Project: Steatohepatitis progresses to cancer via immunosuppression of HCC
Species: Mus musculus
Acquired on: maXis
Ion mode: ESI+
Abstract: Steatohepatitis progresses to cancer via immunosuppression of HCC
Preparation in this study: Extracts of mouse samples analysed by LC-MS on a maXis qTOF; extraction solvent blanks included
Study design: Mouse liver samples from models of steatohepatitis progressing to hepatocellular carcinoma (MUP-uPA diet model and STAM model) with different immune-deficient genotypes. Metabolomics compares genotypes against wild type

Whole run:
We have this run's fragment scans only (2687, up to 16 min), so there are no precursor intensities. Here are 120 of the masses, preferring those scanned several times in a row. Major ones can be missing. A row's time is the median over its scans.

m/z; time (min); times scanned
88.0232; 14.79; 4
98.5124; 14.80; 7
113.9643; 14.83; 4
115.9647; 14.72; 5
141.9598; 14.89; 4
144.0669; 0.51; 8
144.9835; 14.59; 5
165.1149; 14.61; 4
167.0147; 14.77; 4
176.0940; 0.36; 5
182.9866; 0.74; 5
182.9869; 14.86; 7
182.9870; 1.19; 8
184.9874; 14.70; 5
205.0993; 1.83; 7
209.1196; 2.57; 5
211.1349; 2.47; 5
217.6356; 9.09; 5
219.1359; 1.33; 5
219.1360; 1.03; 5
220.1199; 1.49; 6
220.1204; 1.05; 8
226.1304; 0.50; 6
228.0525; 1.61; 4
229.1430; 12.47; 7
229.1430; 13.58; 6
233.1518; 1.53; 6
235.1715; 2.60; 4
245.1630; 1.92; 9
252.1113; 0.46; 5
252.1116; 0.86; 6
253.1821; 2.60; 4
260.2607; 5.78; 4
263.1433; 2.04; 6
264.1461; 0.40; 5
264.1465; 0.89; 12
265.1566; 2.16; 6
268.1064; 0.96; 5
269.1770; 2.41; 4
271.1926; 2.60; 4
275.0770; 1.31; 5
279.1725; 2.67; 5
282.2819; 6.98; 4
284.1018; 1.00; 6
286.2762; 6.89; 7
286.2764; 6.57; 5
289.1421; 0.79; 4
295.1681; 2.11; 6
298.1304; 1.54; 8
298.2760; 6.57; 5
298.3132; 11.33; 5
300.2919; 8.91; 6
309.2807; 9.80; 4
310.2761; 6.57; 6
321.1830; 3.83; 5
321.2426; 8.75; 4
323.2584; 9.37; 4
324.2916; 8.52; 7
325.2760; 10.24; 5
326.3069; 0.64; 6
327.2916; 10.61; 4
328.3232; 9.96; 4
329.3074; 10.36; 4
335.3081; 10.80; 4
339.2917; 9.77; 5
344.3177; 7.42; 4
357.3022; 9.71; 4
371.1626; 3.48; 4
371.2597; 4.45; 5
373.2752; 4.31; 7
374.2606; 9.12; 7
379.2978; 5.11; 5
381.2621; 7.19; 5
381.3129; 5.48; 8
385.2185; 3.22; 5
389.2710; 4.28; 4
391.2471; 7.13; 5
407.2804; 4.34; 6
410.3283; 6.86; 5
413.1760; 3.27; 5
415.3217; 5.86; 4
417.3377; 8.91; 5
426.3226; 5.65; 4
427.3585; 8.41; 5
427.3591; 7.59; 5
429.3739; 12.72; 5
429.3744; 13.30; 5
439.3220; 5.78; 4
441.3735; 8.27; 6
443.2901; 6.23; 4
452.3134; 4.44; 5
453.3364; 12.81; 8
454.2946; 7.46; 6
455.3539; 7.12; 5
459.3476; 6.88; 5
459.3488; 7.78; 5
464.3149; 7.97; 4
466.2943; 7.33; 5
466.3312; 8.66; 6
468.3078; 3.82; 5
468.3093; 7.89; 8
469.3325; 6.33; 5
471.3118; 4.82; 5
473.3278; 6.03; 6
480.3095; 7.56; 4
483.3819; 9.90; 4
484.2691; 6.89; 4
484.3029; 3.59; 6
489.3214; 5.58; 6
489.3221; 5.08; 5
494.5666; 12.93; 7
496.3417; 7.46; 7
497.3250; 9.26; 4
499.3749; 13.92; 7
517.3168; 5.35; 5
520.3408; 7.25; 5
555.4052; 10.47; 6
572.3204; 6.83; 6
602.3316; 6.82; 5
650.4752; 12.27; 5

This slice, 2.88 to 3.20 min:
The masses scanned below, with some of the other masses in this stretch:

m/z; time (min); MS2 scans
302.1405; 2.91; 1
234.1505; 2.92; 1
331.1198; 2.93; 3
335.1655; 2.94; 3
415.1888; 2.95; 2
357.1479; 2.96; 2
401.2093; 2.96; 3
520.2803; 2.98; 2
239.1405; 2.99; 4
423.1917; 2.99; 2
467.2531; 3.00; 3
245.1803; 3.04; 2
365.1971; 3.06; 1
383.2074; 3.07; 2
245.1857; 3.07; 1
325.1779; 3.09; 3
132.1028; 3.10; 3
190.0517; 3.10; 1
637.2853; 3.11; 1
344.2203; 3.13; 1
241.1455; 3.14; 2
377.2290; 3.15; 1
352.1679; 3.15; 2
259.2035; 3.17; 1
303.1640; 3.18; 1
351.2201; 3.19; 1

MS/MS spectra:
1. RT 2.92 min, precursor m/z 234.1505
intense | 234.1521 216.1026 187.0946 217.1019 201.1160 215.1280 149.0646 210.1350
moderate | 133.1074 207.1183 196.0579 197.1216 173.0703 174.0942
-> No formula scored well. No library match.

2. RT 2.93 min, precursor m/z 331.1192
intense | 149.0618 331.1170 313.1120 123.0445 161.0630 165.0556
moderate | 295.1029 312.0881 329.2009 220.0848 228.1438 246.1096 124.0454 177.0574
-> Ion C18H19O6+, likely [M+H]+ of C18H18O6; structure open. Some main peaks are unassigned, so the spectrum may be mixed.

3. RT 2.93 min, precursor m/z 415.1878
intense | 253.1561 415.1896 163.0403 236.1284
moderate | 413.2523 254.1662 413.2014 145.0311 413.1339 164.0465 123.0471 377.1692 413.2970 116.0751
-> Ion C22H27N2O6+, likely [M+H]+ of C22H26N2O6; structure open. (p = 0.75).
Ranked candidates for C22H26N2O6 [M+H]+: O=C(C=Cc1ccc(O)c(O)c1)NCCCCNC(=O)CCc1ccc(O)c(O)c1 (in silico) 16% | not listed 84%
Peak formulas, by exact mass: m/z 163.0403 C9H7O3+ | m/z 236.1284 C13H18NO3+ loss of C9H9NO3 | m/z 253.1561 C13H21N2O3+ loss of C9H6O3 | m/z 377.1692 C19H25N2O6+ loss of C3H2 | m/z 415.1896 C22H27N2O6+ (precursor)

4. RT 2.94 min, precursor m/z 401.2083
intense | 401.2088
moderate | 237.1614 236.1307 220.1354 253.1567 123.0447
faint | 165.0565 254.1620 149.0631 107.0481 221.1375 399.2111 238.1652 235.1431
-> Ion C22H29N2O5+, likely [M+H]+ of C22H28N2O5; structure open. (p = 0.99). Class: Phenols.
Ranked candidates for C22H28N2O5 [M+H]+: O=C(CCc1ccc(O)cc1)NCCCCNC(=O)CCc1ccc(O)c(O)c1 (in silico) 22% | not listed 78%
Peak formulas, by exact mass: m/z 107.0481 C7H7O+ | m/z 123.0447 C7H7O2+ | m/z 165.0565 C9H9O3+ | m/z 220.1354 C13H18NO2+ loss of C9H11NO3 | m/z 235.1431 C13H19N2O2+ loss of C9H10O3 | m/z 236.1307 C13H18NO3+ loss of C9H11NO2 | m/z 237.1614 C13H21N2O2+ loss of C9H8O3 | m/z 253.1567 C13H21N2O3+ loss of C9H8O2 | m/z 401.2088 C22H29N2O5+ (precursor)

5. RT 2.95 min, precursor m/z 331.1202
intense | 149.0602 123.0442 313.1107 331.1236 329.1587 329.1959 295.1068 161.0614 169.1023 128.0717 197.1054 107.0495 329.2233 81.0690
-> Losses from the precursor: H2O to 313.1107. Tentative formulas, best first: C17H20N2O3P+ 0.50. The first would be C17H19N2O3P as [M+H]+. Assuming C17H20N2O3P+: fragment formulas: 169.1023 C13H13+, 81.0690 C6H9+. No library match.

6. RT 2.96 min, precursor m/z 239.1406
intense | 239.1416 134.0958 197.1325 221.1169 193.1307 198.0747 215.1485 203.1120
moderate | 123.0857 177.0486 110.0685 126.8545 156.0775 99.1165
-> Ion formula C12H19N2O3+; adduct and structure open. This scan alone may not settle the call. Some main peaks are unassigned, so the spectrum may be mixed.

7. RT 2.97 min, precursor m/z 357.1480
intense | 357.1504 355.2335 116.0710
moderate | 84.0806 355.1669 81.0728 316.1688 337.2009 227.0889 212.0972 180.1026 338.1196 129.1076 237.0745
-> Low-mass fragments fit 116.0710 C5H10NO2+, 84.0806 C5H10N+. No formula scored well. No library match.

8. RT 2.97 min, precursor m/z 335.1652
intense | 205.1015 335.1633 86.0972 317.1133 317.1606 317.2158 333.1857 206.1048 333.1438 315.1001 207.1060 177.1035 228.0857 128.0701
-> Low-mass fragments fit 86.0972 C5H12N+. No formula scored well. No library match.

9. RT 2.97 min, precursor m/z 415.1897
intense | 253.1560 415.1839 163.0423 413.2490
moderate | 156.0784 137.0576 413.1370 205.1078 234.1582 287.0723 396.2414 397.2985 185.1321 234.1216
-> Ion C22H27N2O6+, likely [M+H]+ of C22H26N2O6; structure open. This scan alone may not settle the call. (p = 0.70).
Ranked candidates for C22H26N2O6 [M+H]+: O=C(C=Cc1ccc(O)c(O)c1)NCCCCNC(=O)CCc1ccc(O)c(O)c1 (in silico) 10% | not listed 90%
Peak formulas, by exact mass: m/z 137.0576 C3H9N2O4+ | m/z 185.1321 C14H17+ | m/z 205.1078 C9H17O5+ | m/z 253.1560 C13H21N2O3+ loss of C9H6O3 | m/z 287.0723 C19H11O3+ | m/z 415.1839 C22H27N2O6+ (precursor)

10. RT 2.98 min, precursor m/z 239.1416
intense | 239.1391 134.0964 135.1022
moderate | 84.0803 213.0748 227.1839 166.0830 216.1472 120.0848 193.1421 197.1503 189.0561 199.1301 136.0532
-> Ion C12H19N2O3+, likely [M+H]+ of C12H18N2O3; structure open. This scan alone may not settle the call. (p = 0.83).
Ranked candidates for C12H18N2O3 [M+H]+: CC(=O)NC(CCCCn1cccc1)C(=O)O (in silico) 10% | CC(=O)c1cccn1CCCCC(N)C(=O)O (in silico) 4% | not listed 86%
Peak formulas, by exact mass: m/z 84.0803 C5H10N+ loss of C7H9NO3 | m/z 134.0964 C9H12N+ loss of C3H7NO3 | m/z 239.1391 C12H19N2O3+ (precursor)

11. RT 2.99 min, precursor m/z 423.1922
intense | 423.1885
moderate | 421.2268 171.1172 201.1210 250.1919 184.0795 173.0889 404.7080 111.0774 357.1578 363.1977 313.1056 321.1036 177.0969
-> Elutes with scan 4, and the two masses fit one molecule, C22H28N2O5, as [M+H]+ there and [M+Na]+ here. The ion is then C22H28N2NaO5+.
Peak formulas, by exact mass: m/z 111.0774 C5H12NaO+ | m/z 171.1172 C13H15+ | m/z 173.0889 C5H14N2NaO3+ | m/z 201.1210 C7H18N2NaO3+ | m/z 423.1885 C22H28N2NaO5+ (precursor)

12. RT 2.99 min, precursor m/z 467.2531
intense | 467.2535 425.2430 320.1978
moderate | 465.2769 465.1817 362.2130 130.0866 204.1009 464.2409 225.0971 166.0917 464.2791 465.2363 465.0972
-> Losses from the precursor: C2H2O to 425.2430. No formula scored well. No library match.

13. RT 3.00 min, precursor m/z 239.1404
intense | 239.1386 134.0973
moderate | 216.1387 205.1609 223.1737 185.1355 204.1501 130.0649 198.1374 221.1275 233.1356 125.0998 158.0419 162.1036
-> Ion formula probably C12H19N2O3+. This scan alone may not settle the call.

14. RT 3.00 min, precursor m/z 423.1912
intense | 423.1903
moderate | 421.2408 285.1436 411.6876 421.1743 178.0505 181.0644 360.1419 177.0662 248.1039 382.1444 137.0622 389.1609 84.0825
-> Elutes with scan 4, and together they fit one molecule, C22H28N2O5, as [M+H]+ there and [M+Na]+ here. The ion is then C22H28N2NaO5+.

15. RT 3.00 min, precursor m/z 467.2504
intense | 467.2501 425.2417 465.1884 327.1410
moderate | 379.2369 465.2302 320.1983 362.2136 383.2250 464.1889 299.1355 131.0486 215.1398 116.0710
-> Losses from the precursor: C2H2O to 425.2417. Low-mass fragments fit 116.0710 C5H10NO2+. No formula scored well. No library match.

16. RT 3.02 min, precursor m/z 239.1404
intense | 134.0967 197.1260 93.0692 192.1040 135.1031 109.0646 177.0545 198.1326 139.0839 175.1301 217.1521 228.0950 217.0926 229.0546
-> No formula scored well. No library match.

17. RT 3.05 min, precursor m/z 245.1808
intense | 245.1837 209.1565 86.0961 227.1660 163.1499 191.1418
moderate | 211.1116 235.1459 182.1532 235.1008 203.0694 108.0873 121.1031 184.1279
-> Low-mass fragments fit 86.0961 C5H12N+. No formula scored well. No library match.

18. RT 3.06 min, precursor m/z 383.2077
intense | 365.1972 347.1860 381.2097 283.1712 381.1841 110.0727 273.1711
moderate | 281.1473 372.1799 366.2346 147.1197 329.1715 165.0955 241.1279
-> Losses from the precursor: H2O to 365.1972, 2 H2O to 347.1860. No formula scored well. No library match.

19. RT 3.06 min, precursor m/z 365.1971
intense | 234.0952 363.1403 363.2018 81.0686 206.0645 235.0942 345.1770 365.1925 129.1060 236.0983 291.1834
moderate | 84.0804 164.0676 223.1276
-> Low-mass fragments fit 84.0804 C5H10N+. No formula scored well. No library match.

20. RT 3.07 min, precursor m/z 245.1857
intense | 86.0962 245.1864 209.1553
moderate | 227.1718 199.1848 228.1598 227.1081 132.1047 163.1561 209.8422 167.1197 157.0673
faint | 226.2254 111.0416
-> Ion C12H25N2O3+, likely [M+H]+ of C12H24N2O3; structure open. (p = 0.90). Class: Carboxylic acids and derivatives.
Ranked candidates for C12H24N2O3 [M+H]+: Leucylleucine, CC(C)CC(N)C(=O)NC(CC(C)C)C(=O)O 15% | H-Leu-Ile-OH, CCC(C)C(NC(=O)C(N)CC(C)C)C(=O)O 7% | not listed 78%
Peak formulas, by exact mass: m/z 86.0962 C5H12N+ loss of C7H13NO3 | m/z 167.1197 C9H15N2O+ | m/z 228.1598 C12H22NO3+ loss of NH3 | m/z 245.1864 C12H25N2O3+ (precursor)

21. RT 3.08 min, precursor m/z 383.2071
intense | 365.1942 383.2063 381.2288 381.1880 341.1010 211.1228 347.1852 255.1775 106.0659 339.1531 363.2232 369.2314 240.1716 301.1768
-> Ion formula probably C20H31O7+. This ion alone may not settle the call.

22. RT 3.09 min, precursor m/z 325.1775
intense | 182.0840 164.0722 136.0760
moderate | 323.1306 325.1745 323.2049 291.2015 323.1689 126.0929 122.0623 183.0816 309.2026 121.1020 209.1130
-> Ion formula probably C16H25N2O5+. This ion alone may not settle the call.

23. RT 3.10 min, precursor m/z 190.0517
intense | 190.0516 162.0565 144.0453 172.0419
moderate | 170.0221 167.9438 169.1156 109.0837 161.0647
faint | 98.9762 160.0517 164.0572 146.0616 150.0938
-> Ion C10H8NO3+, likely [M+H]+ of C10H7NO3; structure open. This scan alone may not settle the call. (p = 0.84).
Ranked candidates for C10H7NO3 [M+H]+: Kynurenic acid, O=C(O)c1cc(=O)c2ccccc2[nH]1 25% | 8-hydroxy-2-quinolinecarboxylic acid, O=C(O)c1ccc2cccc(O)c2n1 7% | not listed 68%
Peak formulas, by exact mass: m/z 144.0453 C9H6NO+ loss of CH2O2 | m/z 146.0616 C9H8NO+ loss of CO2 | m/z 162.0565 C9H8NO2+ loss of CO | m/z 190.0516 C10H8NO3+ (precursor)

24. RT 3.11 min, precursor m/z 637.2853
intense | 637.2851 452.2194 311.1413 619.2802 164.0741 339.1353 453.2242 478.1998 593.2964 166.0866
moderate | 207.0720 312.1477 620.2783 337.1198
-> Ion C33H41N4O9+, likely [M+H]+ of C33H40N4O9; structure open. (p = 0.90).
Ranked candidates for C33H40N4O9 [M+H]+: CC1=C(CCC(=O)O)C(=Cc2[nH]c(CC3NC(=O)C(C(O)CO)=C3C)c(C)c2CCC(=O)O)N=C1C=C1NC(=O)C(C)=C1CCO (in silico) 6% | Cc1c(C=O)[nH]c(Cc2[nH]c3c(c2C)C(=O)C(C(=O)O)C3c2[nH]c(CC3NC(=O)C(CO)C3C)c(C)c2CCC(=O)O)c1CCO (in silico) 4% | not listed 90%
Peak formulas, by exact mass: m/z 166.0866 C9H12NO2+ | m/z 207.0720 C5H11N4O5+ | m/z 311.1413 C18H19N2O3+ | m/z 337.1198 C19H17N2O4+ | m/z 339.1353 C19H19N2O4+ | m/z 452.2194 C25H30N3O5+ loss of C8H11NO4 | m/z 593.2964 C32H41N4O7+ loss of CO2 | m/z 619.2802 C33H39N4O8+ loss of H2O | m/z 637.2851 C33H41N4O9+ (precursor)

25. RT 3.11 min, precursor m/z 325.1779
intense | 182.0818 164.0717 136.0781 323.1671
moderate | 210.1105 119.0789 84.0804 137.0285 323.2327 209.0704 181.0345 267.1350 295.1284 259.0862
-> Ion formula probably C16H25N2O5+. This scan alone may not settle the call. (p = 0.60).
Peak formulas, by exact mass: m/z 84.0804 C5H10N+ | m/z 164.0717 C9H10NO2+ loss of C7H15NO3 | m/z 182.0818 C9H12NO3+ loss of C7H13NO2 | m/z 209.0704 C13H9N2O+ | m/z 267.1350 C13H19N2O4+ loss of C3H6O | m/z 295.1284 C14H19N2O5+ loss of C2H6

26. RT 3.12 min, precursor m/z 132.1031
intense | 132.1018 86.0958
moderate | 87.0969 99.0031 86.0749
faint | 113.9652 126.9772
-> Tentatively Leucine, CC(C)CC(N)C(=O)O or a related isomer (C6H13NO2, [M+H]+). (p = 0.56). Class: Carboxylic acids and derivatives. This scan alone may not settle the call.
Peak formulas, by exact mass: m/z 86.0958 C5H12N+ loss of CH2O2 | m/z 132.1018 C6H14NO2+ (precursor)

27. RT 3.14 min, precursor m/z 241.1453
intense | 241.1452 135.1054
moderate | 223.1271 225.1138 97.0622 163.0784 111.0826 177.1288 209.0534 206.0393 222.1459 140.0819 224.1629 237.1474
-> Ion formula probably C13H21O4+. This scan alone may not settle the call.

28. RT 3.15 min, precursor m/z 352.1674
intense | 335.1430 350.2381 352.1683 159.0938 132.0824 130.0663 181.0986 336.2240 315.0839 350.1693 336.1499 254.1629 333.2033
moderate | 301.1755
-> Ion formula C20H22N3O3+; adduct and structure open. This scan alone may not settle the call.

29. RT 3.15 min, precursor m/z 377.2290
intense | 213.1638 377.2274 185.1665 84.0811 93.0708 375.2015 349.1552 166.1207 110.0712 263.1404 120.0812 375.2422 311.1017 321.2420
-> Ion formula probably C17H33N2O7+. The call may need more than this one scan.

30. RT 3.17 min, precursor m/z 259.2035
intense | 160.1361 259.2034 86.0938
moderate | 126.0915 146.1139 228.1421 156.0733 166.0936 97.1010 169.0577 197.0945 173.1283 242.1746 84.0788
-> Ion formula C13H27N2O3+; adduct and structure open. This scan alone may not settle the call. Some main peaks are unassigned, so the spectrum may be mixed.

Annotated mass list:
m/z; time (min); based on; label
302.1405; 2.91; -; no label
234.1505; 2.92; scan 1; no label
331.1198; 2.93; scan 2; probably C18H18O6 [M+H]+ (the spectrum may be mixed)
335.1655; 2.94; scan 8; no label
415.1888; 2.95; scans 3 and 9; probably C22H26N2O6 [M+H]+
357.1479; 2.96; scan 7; no label
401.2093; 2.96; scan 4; probably C22H28N2O5 [M+H]+
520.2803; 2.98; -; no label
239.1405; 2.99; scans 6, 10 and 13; probably C12H18N2O3 [M+H]+
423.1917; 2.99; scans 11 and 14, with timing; probably [M+Na]+ of the molecule that gives 401.2093 (C22H28N2O5)
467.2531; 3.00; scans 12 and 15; no label
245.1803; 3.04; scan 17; no label
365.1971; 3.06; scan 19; no label
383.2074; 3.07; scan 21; tentatively C20H31O7+
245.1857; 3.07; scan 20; probably C12H24N2O3 [M+H]+
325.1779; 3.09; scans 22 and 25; tentatively C16H25N2O5+
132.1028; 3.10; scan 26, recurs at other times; tentatively Leucine or an isomer, C6H13NO2 [M+H]+ (perhaps background, or a peak's tail)
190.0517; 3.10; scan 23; probably C10H7NO3 [M+H]+
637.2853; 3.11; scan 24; probably C33H40N4O9 [M+H]+
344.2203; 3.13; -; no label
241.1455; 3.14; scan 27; tentatively C13H21O4+
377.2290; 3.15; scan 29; tentatively C17H33N2O7+
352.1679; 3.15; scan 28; probably C20H22N3O3+
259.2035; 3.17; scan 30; probably C13H27N2O3+ (the spectrum may be mixed)
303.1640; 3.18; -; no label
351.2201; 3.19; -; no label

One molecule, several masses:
- At 2.96 min, 2 masses probably come from one molecule, C22H28N2O5: 401.2093 [M+H]+ and 423.1917 [M+Na]+.